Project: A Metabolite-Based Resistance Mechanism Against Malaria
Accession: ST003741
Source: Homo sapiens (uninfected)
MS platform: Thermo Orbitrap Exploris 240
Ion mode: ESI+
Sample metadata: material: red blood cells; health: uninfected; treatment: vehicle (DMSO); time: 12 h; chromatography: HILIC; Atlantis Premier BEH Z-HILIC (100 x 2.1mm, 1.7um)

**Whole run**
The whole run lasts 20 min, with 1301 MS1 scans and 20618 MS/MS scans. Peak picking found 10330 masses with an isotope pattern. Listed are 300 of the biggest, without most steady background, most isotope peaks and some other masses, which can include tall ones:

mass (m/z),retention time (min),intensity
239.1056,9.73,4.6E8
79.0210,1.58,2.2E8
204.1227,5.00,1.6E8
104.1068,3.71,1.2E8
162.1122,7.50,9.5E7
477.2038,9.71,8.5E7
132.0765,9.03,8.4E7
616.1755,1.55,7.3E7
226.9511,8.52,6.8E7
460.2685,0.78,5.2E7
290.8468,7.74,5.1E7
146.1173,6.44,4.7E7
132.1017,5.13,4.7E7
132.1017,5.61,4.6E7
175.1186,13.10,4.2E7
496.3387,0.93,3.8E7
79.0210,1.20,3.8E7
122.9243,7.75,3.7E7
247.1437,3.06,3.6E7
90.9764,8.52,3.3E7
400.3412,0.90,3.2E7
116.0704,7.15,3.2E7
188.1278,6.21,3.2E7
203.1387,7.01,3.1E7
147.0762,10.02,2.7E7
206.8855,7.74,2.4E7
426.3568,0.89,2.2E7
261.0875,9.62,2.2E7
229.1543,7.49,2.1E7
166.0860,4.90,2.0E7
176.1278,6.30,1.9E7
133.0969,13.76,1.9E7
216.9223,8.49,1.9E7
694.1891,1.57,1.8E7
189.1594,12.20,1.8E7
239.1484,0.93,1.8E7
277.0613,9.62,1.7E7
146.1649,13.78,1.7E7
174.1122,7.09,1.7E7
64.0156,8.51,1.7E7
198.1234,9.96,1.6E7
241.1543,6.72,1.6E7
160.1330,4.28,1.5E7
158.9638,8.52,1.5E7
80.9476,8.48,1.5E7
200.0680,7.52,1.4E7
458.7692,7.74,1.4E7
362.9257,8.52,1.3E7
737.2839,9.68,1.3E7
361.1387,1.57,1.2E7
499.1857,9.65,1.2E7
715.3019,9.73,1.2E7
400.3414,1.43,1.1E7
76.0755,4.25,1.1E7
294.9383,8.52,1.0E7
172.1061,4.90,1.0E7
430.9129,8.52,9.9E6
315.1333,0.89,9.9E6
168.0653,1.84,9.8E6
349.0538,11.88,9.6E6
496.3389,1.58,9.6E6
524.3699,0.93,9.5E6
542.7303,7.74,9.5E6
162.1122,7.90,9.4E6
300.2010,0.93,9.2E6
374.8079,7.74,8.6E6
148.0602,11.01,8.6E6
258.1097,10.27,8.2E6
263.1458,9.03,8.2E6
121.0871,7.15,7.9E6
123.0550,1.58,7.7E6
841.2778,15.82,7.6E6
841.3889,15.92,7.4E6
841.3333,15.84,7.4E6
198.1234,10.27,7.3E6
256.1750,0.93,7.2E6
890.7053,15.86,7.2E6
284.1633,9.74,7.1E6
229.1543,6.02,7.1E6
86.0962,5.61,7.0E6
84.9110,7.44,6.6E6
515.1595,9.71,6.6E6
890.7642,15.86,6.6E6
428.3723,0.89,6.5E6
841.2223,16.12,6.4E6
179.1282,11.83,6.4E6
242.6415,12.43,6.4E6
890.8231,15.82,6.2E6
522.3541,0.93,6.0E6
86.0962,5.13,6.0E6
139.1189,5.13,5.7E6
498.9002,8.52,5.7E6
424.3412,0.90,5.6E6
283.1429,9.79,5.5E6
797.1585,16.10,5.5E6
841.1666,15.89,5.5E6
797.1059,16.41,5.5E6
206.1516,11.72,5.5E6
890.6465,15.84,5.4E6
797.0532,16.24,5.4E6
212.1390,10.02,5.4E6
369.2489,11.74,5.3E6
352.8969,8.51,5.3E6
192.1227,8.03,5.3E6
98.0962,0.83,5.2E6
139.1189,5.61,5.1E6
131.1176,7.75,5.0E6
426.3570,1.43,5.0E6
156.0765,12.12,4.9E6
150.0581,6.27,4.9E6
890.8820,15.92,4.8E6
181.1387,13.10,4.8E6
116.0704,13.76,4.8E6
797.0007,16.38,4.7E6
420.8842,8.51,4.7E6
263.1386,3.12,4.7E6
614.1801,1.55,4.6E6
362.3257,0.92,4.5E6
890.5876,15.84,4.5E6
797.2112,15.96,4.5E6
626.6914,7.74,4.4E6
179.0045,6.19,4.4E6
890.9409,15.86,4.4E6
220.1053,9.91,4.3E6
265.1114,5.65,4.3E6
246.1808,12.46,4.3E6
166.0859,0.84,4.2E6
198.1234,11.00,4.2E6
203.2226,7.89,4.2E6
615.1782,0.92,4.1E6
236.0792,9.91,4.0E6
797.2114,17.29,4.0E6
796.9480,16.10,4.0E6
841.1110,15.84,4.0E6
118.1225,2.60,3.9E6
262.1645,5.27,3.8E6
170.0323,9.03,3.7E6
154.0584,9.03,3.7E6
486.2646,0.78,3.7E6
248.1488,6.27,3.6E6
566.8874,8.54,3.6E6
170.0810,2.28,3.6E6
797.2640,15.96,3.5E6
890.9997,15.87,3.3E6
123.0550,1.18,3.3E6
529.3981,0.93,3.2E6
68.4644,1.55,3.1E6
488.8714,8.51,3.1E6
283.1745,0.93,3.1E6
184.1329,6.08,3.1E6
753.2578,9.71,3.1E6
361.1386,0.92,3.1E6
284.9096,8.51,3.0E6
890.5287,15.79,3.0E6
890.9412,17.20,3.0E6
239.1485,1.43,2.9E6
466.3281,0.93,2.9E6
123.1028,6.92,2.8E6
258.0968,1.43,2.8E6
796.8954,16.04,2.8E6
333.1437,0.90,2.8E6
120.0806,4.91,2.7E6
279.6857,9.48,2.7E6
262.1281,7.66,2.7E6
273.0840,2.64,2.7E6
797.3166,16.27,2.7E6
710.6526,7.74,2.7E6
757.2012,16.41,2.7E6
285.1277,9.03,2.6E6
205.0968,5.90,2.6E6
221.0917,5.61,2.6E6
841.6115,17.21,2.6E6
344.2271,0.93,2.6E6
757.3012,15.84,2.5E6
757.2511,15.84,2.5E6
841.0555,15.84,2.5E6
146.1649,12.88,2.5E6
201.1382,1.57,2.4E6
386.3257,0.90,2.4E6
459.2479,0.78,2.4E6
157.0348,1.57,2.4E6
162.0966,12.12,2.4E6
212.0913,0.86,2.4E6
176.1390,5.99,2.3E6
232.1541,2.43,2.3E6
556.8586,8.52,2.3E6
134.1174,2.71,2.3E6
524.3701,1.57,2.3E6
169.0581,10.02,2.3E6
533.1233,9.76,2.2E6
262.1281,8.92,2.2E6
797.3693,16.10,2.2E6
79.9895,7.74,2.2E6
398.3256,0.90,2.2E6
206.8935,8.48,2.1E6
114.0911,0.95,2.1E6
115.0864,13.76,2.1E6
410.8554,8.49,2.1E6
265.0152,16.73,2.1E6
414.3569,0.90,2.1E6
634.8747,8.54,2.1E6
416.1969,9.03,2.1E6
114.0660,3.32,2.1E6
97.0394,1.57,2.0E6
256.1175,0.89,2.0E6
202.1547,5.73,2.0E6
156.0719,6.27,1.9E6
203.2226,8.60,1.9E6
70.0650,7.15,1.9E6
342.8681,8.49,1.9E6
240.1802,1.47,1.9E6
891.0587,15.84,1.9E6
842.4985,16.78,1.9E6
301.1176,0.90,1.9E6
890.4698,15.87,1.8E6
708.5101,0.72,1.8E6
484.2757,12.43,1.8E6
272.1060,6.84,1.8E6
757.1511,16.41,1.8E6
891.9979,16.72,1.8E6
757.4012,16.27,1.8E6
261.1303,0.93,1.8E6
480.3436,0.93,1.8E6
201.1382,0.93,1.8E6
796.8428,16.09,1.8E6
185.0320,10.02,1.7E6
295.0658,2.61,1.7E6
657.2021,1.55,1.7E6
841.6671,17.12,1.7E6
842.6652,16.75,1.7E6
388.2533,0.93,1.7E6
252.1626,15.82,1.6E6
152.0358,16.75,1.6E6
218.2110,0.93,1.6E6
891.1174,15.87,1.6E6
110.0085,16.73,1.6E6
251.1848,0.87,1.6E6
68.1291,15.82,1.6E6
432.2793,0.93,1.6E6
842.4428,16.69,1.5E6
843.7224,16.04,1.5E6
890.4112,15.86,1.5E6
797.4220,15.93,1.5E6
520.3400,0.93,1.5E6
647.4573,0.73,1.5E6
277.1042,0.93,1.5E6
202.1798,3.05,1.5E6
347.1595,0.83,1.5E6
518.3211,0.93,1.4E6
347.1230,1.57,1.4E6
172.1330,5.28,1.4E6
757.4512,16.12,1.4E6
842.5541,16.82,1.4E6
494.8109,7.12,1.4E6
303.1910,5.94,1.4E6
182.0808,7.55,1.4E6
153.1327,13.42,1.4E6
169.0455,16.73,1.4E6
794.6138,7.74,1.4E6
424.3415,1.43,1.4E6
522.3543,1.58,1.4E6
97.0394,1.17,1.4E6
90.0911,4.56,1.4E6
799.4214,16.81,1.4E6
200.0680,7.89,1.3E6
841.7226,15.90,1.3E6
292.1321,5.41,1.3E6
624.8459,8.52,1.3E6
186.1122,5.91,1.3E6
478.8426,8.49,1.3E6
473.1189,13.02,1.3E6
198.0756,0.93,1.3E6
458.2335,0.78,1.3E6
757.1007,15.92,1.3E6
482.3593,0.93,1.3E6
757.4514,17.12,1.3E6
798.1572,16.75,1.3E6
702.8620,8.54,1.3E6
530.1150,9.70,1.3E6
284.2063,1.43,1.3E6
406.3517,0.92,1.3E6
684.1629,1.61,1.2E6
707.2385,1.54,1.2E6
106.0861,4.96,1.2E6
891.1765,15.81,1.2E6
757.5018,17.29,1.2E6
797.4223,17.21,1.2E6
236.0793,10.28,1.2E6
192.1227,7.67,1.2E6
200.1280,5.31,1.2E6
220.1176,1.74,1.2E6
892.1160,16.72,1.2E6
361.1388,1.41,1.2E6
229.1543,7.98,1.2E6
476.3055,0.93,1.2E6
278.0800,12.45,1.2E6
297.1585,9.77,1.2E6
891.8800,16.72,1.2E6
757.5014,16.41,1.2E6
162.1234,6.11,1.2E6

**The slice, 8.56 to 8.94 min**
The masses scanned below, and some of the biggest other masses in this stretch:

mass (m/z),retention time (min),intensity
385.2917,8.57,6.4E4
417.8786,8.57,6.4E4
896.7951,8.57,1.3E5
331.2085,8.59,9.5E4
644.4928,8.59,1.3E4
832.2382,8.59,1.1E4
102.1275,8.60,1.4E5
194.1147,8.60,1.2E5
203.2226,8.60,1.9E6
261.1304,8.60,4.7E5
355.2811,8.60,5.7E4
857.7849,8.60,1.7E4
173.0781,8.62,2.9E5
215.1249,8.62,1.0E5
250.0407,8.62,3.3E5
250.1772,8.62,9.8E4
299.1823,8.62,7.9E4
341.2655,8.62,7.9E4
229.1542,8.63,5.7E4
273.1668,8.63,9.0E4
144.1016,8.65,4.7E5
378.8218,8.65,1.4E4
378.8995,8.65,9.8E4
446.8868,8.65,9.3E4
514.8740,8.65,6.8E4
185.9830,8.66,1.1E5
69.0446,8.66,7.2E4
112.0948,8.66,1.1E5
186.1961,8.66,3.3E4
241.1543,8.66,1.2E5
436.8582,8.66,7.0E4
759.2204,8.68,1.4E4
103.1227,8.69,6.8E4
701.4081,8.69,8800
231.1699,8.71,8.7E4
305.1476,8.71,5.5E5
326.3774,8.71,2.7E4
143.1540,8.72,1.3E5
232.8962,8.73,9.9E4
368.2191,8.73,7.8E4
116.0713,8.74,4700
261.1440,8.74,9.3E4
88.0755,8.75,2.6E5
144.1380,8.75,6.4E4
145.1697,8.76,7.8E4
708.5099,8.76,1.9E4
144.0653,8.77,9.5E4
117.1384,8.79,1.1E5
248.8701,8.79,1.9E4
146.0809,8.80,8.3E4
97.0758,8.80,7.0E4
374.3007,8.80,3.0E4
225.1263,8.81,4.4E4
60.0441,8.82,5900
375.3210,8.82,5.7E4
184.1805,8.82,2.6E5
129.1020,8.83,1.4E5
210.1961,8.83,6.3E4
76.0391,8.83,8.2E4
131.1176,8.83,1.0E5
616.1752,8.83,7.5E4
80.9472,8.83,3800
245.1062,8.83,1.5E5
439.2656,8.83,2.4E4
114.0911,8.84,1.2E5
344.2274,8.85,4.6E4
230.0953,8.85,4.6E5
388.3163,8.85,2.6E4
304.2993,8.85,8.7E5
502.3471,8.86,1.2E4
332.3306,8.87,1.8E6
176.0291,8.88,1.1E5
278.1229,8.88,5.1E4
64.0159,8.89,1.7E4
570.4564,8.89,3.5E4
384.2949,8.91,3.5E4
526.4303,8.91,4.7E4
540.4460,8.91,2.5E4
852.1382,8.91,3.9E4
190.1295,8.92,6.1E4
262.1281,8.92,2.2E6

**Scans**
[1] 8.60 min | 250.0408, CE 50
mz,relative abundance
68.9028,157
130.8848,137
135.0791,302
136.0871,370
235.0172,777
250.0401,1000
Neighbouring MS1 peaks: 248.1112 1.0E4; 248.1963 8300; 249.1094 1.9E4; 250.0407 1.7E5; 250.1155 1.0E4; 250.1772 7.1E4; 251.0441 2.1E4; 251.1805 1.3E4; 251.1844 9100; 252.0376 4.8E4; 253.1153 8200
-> Tentative formulas, best first: C8H13ClN3O2S+, score 0.20.

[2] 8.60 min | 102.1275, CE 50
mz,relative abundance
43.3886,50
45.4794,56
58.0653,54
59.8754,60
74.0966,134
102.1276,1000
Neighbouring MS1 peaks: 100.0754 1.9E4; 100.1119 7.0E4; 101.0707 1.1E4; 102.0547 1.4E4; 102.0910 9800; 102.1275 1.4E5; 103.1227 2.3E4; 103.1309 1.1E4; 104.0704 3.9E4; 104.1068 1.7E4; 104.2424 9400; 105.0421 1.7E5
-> Likely formula C6H15N ([M+H]+, ion C6H16N+). Estimated probability 0.91. Class: Organonitrogen compounds.
Possible structures for C6H15N [M+H]+ (probability): Triethylamine, CCN(CC)CC: 50%; not listed: 50%
Peak formulas, by exact mass: 58.0653: C3H8N+ loss of C3H8; 74.0966: C4H12N+ loss of C2H4; 102.1276: C6H16N+ (precursor)

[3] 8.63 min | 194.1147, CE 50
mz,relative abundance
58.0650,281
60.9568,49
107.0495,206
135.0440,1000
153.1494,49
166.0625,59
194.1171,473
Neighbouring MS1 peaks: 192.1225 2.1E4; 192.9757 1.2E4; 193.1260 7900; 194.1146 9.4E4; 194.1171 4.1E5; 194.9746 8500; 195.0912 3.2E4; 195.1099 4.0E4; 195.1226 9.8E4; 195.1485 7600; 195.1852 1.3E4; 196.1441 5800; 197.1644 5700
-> Likely formula C11H15NO2 ([M+H]+, ion C11H16NO2+). Estimated probability 0.84.
Possible structures for C11H15NO2 [M+H]+ (probability): Butyl 4-aminobenzoate, CCCCOC(=O)c1ccc(N)cc1: 28%; pentyl pyridine-4-carboxylate, CCCCCOC(=O)c1ccncc1: 5%; not listed: 67%
Peak formulas, by exact mass: 58.0650: C3H8N+ loss of C8H8O2; 107.0495: C7H7O+ loss of C4H9NO; 135.0440: C8H7O2+ loss of C3H9N; 194.1171: C11H16NO2+ (precursor)

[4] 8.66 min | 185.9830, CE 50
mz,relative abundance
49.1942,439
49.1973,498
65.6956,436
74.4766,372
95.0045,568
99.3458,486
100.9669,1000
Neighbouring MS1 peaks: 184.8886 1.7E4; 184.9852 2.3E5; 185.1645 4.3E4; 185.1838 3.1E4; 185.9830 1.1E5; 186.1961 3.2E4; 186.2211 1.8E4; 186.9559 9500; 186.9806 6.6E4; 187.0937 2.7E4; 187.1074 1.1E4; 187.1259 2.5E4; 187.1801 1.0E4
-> Likely inorganic or metal-containing ion. This scan alone may not settle the call. Estimated probability 0.78.

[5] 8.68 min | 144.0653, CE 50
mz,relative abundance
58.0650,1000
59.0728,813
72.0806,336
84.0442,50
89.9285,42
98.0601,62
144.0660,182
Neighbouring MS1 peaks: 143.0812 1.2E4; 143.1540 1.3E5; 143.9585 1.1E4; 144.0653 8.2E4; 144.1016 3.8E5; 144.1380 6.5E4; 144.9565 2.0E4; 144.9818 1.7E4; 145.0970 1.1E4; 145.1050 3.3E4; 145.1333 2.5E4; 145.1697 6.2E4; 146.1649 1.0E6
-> Composition C6H10NO3+; not identified further. Estimated probability 0.94.
Peak formulas, by exact mass: 58.0650: C3H8N+ loss of C3H2O3; 72.0806: C4H10N+ loss of C2O3; 84.0442: C4H6NO+ loss of C2H4O2; 98.0601: C5H8NO+ loss of CH2O2; 144.0660: C6H10NO3+ (precursor)

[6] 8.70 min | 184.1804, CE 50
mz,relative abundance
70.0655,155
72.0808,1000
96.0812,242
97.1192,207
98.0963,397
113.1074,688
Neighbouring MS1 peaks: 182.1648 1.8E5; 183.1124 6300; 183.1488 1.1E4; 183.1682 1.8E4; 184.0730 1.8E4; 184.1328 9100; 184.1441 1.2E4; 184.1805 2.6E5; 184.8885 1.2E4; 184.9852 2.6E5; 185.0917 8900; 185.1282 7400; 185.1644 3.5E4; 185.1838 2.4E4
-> Likely formula C10H21N3 ([M+H]+, ion C10H22N3+). Estimated probability 0.91.
Possible structures for C10H21N3 [M+H]+ (probability): N'-(3,4,5,6-tetrahydro-2H-azepin-7-yl)butane-1,4-diamine, NCCCCNC1=NCCCCC1: 18%; not listed: 82%
Peak formulas, by exact mass: 70.0655: C4H8N+ loss of C6H14N2; 72.0808: C4H10N+ loss of C6H12N2; 96.0812: C6H10N+ loss of C4H12N2; 98.0963: C6H12N+ loss of C4H10N2; 113.1074: C6H13N2+ loss of C4H9N

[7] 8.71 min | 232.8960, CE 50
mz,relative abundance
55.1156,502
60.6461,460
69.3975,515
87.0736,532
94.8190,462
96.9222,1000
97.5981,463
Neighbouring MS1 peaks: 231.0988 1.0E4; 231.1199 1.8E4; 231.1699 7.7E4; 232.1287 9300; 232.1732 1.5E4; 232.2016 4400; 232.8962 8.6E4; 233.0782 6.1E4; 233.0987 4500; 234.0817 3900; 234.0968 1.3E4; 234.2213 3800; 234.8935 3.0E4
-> Probably not a sample metabolite as such: salt cluster ion, C2O2ClF3Na2K+. This scan alone may not settle the call. Estimated probability 0.94.

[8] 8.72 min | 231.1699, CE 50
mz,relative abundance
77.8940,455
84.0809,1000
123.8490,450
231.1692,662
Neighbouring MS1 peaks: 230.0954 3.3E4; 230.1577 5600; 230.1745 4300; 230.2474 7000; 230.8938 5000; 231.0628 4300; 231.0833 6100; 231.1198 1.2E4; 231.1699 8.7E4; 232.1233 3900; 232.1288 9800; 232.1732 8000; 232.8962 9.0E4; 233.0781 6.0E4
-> Tentative composition C11H23N2O3+. Estimated probability 0.80. Class: Carboxylic acids and derivatives.
Peak formulas, by exact mass: 84.0809: C5H10N+ loss of C6H13NO3; 231.1692: C11H23N2O3+ (precursor)

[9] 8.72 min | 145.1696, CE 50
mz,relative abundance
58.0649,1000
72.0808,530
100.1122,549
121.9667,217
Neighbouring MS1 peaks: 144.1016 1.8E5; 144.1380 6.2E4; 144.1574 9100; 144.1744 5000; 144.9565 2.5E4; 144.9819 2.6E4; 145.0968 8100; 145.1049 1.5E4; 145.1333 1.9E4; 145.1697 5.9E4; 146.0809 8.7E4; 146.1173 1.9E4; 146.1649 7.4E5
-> Likely formula C8H20N2 ([M+H]+, ion C8H21N2+). Estimated probability 0.85. Class: Organonitrogen compounds. The spectrum may be mixed.
Peak formulas, by exact mass: 58.0649: C3H8N+ loss of C5H13N; 72.0808: C4H10N+ loss of C4H11N; 100.1122: C6H14N+ loss of C2H7N

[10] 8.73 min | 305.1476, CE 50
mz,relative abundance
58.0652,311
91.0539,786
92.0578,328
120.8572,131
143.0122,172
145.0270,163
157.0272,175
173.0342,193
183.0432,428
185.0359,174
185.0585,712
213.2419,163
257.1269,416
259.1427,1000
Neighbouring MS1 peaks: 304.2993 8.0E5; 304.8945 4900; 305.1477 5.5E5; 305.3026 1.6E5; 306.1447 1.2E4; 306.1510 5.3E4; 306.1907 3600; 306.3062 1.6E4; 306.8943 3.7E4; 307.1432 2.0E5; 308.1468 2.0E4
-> Mass differences fit CH2O2 to 259.1427. Fragments with one fitting formula: 91.0539 C7H7+, 58.0652 C3H8N+.

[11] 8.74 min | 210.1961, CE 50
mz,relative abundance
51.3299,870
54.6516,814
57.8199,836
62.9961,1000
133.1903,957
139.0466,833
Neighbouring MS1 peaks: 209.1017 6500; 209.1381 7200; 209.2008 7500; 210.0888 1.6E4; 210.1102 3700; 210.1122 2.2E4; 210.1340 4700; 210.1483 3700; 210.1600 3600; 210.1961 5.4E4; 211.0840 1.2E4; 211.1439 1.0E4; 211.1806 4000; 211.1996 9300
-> Tentative composition C12H24N3+. This scan alone may not settle the call. Some main peaks are unassigned, so the spectrum may be mixed.

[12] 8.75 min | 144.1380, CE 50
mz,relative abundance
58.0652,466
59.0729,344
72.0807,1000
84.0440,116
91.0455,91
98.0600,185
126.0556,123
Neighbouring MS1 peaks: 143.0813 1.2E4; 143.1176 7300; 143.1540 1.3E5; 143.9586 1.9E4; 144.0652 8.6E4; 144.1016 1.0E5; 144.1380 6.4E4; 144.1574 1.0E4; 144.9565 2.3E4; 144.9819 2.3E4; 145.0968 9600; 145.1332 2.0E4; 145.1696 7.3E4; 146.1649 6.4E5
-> Composition C8H18NO+; not identified further. Estimated probability 1.00.
Possible structures for C8H18NO [M]+ (probability): Butyro-betaine, CCCC(=O)C[N+](C)(C)C: 7%; CC(=O)C(C)C[N+](C)(C)C (in silico): 3%; CCC(=O)C(C)[N+](C)(C)C (in silico): 3%; not listed: 87%
Peak formulas, by exact mass: 58.0652: C3H8N+ loss of C5H10O; 72.0807: C4H10N+ loss of C4H8O

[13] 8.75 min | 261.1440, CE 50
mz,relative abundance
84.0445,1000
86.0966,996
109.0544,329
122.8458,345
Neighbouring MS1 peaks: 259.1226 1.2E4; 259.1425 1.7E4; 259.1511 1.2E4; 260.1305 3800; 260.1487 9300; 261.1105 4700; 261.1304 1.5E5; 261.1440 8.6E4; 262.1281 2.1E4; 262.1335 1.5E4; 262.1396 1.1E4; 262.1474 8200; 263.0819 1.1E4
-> Likely formula C11H20N2O5 ([M+H]+, ion C11H21N2O5+). Estimated probability 0.84. Class: Carboxylic acids and derivatives. The spectrum may be mixed.
Possible structures for C11H20N2O5 [M+H]+ (probability): gamma-Glutamylleucine, CC(C)CC(NC(=O)CCC(N)C(=O)O)C(=O)O: 29%; gamma-Glu-Ile, CCC(C)C(NC(=O)CCC(N)C(=O)O)C(=O)O: 10%; 2-[[(4S)-4-amino-4-carboxybutanoyl]amino]hexanoic acid, CCCCC(NC(=O)CCC(N)C(=O)O)C(=O)O: 7%; Glu-Leu, CC(C)CC(NC(=O)C(N)CCC(=O)O)C(=O)O: 6%; not listed: 48%
Peak formulas, by exact mass: 84.0445: C4H6NO+ loss of C7H15NO4; 86.0966: C5H12N+ loss of C6H9NO5

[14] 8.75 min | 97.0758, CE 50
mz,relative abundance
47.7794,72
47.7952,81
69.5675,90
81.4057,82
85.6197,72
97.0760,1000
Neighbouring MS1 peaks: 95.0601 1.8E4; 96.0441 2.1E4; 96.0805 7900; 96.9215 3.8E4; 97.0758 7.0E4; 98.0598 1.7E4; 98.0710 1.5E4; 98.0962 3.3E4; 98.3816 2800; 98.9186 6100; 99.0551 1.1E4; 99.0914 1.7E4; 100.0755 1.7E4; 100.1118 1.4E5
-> Composition C5H9N2+; not identified further. This scan alone may not settle the call.

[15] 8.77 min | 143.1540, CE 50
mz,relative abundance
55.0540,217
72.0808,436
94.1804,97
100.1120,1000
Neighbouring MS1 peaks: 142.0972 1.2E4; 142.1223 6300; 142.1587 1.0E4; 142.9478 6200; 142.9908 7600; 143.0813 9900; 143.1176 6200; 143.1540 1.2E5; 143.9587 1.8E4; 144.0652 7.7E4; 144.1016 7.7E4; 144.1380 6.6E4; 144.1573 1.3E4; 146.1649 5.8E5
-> Composition C8H19N2+; not identified further. Estimated probability 1.00.
Peak formulas, by exact mass: 55.0540: C4H7+ loss of C4H12N2; 72.0808: C4H10N+ loss of C4H9N; 100.1120: C6H14N+ loss of C2H5N

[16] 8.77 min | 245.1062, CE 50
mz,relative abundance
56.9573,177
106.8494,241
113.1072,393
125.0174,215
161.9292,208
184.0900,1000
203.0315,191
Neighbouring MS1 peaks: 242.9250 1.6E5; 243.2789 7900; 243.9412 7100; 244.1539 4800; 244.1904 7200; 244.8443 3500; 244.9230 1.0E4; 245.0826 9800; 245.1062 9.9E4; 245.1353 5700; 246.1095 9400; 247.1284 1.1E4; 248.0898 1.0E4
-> Composition C9H17N4O2S+; not identified further. This scan alone may not settle the call. Estimated probability 0.93.
Peak formulas, by exact mass: 113.1072: C6H13N2+ loss of C3H4N2O2S; 125.0174: C5H5N2S+ loss of C4H12N2O2; 184.0900: C8H14N3S+ loss of CH3NO2

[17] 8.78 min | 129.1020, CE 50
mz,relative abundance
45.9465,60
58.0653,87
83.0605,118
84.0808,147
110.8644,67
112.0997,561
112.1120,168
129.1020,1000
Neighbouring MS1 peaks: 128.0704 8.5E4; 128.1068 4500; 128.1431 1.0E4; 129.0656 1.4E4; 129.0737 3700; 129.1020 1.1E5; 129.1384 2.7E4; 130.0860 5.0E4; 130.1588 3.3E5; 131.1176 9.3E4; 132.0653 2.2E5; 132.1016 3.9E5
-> Composition C6H13N2O+; not identified further. Estimated probability 1.00.
Possible structures for C6H12N2O [M+H]+ (probability): 1-oxido-4-aza-1-azoniabicyclo[2.2.2]octane, [O-][N+]12CCN(CC1)CC2: 22%; 6-hydroxy-1,6-diazabicyclo[3.2.1]octane, ON1CN2CCCC1C2: 4%; not listed: 74%
Peak formulas, by exact mass: 58.0653: C3H8N+ loss of C3H5NO; 83.0605: C4H7N2+ loss of C2H6O; 84.0808: C5H10N+ loss of CH3NO; 129.1020: C6H13N2O+ (precursor)

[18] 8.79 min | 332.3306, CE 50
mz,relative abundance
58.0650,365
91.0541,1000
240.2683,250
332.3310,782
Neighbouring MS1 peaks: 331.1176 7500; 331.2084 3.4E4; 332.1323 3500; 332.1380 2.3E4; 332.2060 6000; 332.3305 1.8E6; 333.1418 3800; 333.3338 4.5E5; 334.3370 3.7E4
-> Composition C23H42N+; not identified further. Estimated probability 1.00. Class: Benzene and substituted derivatives.
Peak formulas, by exact mass: 58.0650: C3H8N+; 91.0541: C7H7+; 240.2683: C16H34N+ loss of C7H8; 332.3310: C23H42N+ (precursor)

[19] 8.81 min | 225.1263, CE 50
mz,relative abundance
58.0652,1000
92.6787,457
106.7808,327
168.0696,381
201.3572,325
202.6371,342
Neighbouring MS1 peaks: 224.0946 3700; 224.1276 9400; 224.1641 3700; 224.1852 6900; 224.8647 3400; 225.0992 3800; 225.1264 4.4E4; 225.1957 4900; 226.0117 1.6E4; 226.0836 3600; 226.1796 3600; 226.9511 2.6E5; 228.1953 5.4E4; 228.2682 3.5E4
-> Composition C8H21N2O3S+; not identified further. Some main peaks are unassigned, so the spectrum may be mixed.

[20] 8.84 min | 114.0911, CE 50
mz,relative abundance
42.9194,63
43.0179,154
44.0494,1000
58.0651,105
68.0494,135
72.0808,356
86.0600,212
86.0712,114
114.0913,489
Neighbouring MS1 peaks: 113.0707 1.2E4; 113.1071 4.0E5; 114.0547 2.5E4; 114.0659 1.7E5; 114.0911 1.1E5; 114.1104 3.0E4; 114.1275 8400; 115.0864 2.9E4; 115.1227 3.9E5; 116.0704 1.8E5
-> Composition C6H12NO+; not identified further. Estimated probability 0.97.
Peak formulas, by exact mass: 43.0179: C2H3O+ loss of C4H9N; 44.0494: C2H6N+ loss of C4H6O; 58.0651: C3H8N+ loss of C3H4O; 68.0494: C4H6N+ loss of C2H6O; 72.0808: C4H10N+ loss of C2H2O; 86.0600: C4H8NO+ loss of C2H4; 114.0913: C6H12NO+ (precursor)

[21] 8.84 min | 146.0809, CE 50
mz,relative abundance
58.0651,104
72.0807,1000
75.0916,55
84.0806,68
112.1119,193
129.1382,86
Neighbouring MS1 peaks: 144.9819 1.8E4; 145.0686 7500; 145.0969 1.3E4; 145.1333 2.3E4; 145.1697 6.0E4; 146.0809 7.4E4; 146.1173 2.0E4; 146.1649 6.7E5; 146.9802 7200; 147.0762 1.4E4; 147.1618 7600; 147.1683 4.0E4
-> Likely formula C6H11NO3 ([M+H]+, ion C6H12NO3+). Estimated probability 0.97. Class: Carboxylic acids and derivatives.
Peak formulas, by exact mass: 58.0651: C3H8N+ loss of C3H4O3; 72.0807: C4H10N+ loss of C2H2O3; 84.0806: C5H10N+ loss of CH2O3

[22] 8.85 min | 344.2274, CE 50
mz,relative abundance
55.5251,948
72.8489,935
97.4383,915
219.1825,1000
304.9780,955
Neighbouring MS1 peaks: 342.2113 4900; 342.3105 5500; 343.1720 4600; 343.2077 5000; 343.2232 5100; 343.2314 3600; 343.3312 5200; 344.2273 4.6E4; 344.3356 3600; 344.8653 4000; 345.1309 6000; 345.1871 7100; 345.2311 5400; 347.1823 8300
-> Tentative composition C14H34NO8+. This scan alone may not settle the call. Some main peaks are unassigned, so the spectrum may be mixed.

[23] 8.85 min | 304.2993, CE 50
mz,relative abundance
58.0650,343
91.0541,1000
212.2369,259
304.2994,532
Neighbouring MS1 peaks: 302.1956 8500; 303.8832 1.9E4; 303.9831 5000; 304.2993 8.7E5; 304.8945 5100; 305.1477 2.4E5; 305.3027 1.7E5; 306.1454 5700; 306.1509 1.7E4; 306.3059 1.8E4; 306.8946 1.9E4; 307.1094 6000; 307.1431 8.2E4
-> Composition C21H38N+; not identified further. Estimated probability 1.00. Class: Benzene and substituted derivatives.
Peak formulas, by exact mass: 58.0650: C3H8N+; 91.0541: C7H7+; 212.2369: C14H30N+ loss of C7H8; 304.2994: C21H38N+ (precursor)

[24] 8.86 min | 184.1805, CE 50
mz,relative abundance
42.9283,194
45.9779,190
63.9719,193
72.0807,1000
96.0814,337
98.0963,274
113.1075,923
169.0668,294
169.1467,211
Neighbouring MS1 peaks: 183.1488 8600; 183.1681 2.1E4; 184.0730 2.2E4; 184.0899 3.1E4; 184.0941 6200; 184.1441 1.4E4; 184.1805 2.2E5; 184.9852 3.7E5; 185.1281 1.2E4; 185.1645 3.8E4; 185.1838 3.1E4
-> Composition C10H22N3+; not identified further. Estimated probability 0.99.
Peak formulas, by exact mass: 72.0807: C4H10N+ loss of C6H12N2; 96.0814: C6H10N+ loss of C4H12N2; 98.0963: C6H12N+ loss of C4H10N2; 113.1075: C6H13N2+ loss of C4H9N

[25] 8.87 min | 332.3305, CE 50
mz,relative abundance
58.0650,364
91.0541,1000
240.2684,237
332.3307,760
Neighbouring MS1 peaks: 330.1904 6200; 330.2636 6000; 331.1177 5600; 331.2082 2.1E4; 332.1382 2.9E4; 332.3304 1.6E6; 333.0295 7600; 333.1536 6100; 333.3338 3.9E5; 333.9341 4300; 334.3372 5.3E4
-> Composition C23H42N+; not identified further. Estimated probability 1.00. Class: Benzene and substituted derivatives.
Peak formulas, by exact mass: 58.0650: C3H8N+; 91.0541: C7H7+; 240.2684: C16H34N+ loss of C7H8; 332.3307: C23H42N+ (precursor)

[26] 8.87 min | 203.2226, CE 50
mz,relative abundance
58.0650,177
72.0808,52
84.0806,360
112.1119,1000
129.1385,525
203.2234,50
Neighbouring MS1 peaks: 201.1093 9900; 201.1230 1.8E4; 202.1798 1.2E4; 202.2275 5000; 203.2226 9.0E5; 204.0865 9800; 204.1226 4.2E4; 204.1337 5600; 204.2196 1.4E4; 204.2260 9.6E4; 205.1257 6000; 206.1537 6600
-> Level 2: Spermine | C10H26N4 | [M+H]+ | NCCCNCCCCNCCCN.
Peak formulas, by exact mass: 58.0650: C3H8N+ loss of C7H19N3; 72.0808: C4H10N+ loss of C6H17N3; 84.0806: C5H10N+; 129.1385: C7H17N2+ (*CCCCNCCCN); 203.2234: C10H27N4+ (precursor)

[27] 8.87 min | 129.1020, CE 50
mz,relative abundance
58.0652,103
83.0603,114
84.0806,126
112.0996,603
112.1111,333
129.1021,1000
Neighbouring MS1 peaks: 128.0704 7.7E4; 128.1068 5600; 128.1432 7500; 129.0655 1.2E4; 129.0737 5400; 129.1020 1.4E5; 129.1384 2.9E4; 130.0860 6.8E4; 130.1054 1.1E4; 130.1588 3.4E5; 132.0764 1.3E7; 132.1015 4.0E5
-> Composition C6H13N2O+; not identified further. Estimated probability 1.00.
Possible structures for C6H12N2O [M+H]+ (probability): 1-oxido-4-aza-1-azoniabicyclo[2.2.2]octane, [O-][N+]12CCN(CC1)CC2: 22%; 6-hydroxy-1,6-diazabicyclo[3.2.1]octane, ON1CN2CCCC1C2: 4%; not listed: 74%
Peak formulas, by exact mass: 58.0652: C3H8N+ loss of C3H5NO; 83.0603: C4H7N2+ loss of C2H6O; 84.0806: C5H10N+ loss of CH3NO; 129.1021: C6H13N2O+ (precursor)

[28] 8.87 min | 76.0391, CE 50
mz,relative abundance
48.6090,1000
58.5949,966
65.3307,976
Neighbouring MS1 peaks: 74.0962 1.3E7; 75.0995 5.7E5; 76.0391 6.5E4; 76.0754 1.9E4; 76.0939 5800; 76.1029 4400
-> Tentative composition C2H6NO2+. This scan alone may not settle the call. Some main peaks are unassigned, so the spectrum may be mixed.

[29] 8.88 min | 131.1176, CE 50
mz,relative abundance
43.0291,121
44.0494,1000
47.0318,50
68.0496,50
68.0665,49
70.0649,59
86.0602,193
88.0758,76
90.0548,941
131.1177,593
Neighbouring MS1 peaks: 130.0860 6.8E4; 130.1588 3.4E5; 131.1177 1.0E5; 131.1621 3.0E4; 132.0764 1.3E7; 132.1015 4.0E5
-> Composition C6H15N2O+; not identified further. Estimated probability 0.98.
Peak formulas, by exact mass: 44.0494: C2H6N+ loss of C4H9NO; 68.0496: C4H6N+; 70.0649: C4H8N+ loss of C2H7NO; 86.0602: C4H8NO+ loss of C2H7N; 88.0758: C4H10NO+ loss of C2H5N; 131.1177: C6H15N2O+ (precursor)

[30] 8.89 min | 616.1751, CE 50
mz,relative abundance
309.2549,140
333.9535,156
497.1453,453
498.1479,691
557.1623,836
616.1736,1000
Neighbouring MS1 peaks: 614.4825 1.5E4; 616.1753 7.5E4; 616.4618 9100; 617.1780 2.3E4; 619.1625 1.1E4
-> Tentative formulas, best first: C24H36NNaO14P+, score 0.14.

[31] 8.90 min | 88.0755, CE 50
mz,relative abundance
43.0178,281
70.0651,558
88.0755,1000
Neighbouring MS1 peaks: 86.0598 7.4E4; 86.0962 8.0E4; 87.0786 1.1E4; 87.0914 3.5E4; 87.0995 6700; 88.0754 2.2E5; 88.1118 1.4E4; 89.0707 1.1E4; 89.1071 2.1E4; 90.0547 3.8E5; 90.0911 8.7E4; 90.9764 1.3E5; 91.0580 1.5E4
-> Likely formula C4H9NO ([M+H]+, ion C4H10NO+). Estimated probability 0.88.
Possible structures for C4H9NO [M+H]+ (probability): Dimethylacetamide, CC(=O)N(C)C: 24%; 3-aminobutan-2-one, CC(=O)C(C)N: 7%; pyrrolidin-3-ol, OC1CCNC1: 4%; 2-(1-Aziridinyl)ethanol, OCCN1CC1: 3%; not listed: 62%
Peak formulas, by exact mass: 43.0178: C2H3O+ loss of C2H7N; 70.0651: C4H8N+ loss of H2O; 88.0755: C4H10NO+ (precursor)

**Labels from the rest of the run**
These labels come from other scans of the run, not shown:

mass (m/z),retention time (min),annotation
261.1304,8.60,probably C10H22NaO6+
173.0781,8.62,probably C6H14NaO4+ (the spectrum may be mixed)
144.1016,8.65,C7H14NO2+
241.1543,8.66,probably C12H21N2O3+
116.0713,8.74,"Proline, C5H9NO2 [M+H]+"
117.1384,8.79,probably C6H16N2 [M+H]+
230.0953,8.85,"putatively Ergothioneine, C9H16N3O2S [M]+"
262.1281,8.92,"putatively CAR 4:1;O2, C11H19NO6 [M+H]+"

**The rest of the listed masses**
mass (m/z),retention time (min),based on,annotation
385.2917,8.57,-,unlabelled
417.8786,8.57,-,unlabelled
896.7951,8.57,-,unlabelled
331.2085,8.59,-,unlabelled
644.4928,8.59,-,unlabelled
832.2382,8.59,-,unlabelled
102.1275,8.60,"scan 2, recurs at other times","probably C6H15N [M+H]+ (perhaps background, or a peak's tail)"
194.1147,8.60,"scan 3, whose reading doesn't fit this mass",unlabelled
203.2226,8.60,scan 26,"putatively Spermine, C10H26N4 [M+H]+"
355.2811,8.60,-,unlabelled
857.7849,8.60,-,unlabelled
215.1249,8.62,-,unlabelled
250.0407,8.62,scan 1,unlabelled
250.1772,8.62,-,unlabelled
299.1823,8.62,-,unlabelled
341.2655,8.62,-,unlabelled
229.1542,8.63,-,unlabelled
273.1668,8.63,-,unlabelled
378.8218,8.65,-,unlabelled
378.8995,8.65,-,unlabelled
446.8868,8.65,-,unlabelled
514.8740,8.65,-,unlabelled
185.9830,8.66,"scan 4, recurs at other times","probably an inorganic or metal-containing ion (perhaps background, or a peak's tail)"
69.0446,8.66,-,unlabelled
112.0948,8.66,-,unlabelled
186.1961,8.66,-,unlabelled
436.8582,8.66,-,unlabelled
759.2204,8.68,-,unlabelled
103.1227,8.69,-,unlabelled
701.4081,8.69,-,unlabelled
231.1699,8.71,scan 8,tentatively C11H23N2O3+
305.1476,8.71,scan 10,unlabelled
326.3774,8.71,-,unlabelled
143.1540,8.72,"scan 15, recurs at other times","C8H19N2+ (perhaps background, or a peak's tail)"
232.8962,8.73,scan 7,probably a salt cluster ion
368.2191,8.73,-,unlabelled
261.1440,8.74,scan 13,probably C11H20N2O5 [M+H]+ (the spectrum may be mixed)
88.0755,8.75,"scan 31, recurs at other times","probably C4H9NO [M+H]+ (perhaps background, or a peak's tail)"
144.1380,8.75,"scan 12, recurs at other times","C8H18NO+ (perhaps background, or a peak's tail)"
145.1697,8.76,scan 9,probably C8H20N2 [M+H]+ (the spectrum may be mixed)
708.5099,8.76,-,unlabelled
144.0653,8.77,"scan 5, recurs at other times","C6H10NO3+ (perhaps background, or a peak's tail)"
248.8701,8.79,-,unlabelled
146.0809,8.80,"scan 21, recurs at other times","probably C6H11NO3 [M+H]+ (perhaps background, or a peak's tail)"
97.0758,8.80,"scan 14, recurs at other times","probably C5H9N2+ (perhaps background, or a peak's tail)"
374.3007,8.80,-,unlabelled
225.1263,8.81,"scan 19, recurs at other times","probably C8H21N2O3S+ (the spectrum may be mixed) (perhaps background, or a peak's tail)"
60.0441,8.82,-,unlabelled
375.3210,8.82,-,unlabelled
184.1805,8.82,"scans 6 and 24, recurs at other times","probably C10H21N3 [M+H]+ (perhaps background, or a peak's tail)"
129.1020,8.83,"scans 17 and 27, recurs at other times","C6H13N2O+ (perhaps background, or a peak's tail)"
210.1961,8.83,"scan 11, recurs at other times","tentatively C12H24N3+ (the spectrum may be mixed) (perhaps background, or a peak's tail)"
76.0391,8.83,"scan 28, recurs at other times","tentatively C2H6NO2+ (the spectrum may be mixed) (perhaps background, or a peak's tail)"
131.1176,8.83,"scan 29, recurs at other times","C6H15N2O+ (perhaps background, or a peak's tail)"
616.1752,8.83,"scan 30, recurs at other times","unlabelled (perhaps background, or a peak's tail)"
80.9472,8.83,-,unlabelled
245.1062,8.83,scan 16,probably C9H17N4O2S+
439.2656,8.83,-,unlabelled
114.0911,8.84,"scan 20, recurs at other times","C6H12NO+ (perhaps background, or a peak's tail)"
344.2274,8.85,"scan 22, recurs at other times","tentatively C14H34NO8+ (the spectrum may be mixed) (perhaps background, or a peak's tail)"
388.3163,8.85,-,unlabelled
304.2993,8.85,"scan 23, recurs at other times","C21H38N+ (perhaps background, or a peak's tail)"
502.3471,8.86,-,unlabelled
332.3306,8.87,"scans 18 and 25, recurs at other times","C23H42N+ (perhaps background, or a peak's tail)"
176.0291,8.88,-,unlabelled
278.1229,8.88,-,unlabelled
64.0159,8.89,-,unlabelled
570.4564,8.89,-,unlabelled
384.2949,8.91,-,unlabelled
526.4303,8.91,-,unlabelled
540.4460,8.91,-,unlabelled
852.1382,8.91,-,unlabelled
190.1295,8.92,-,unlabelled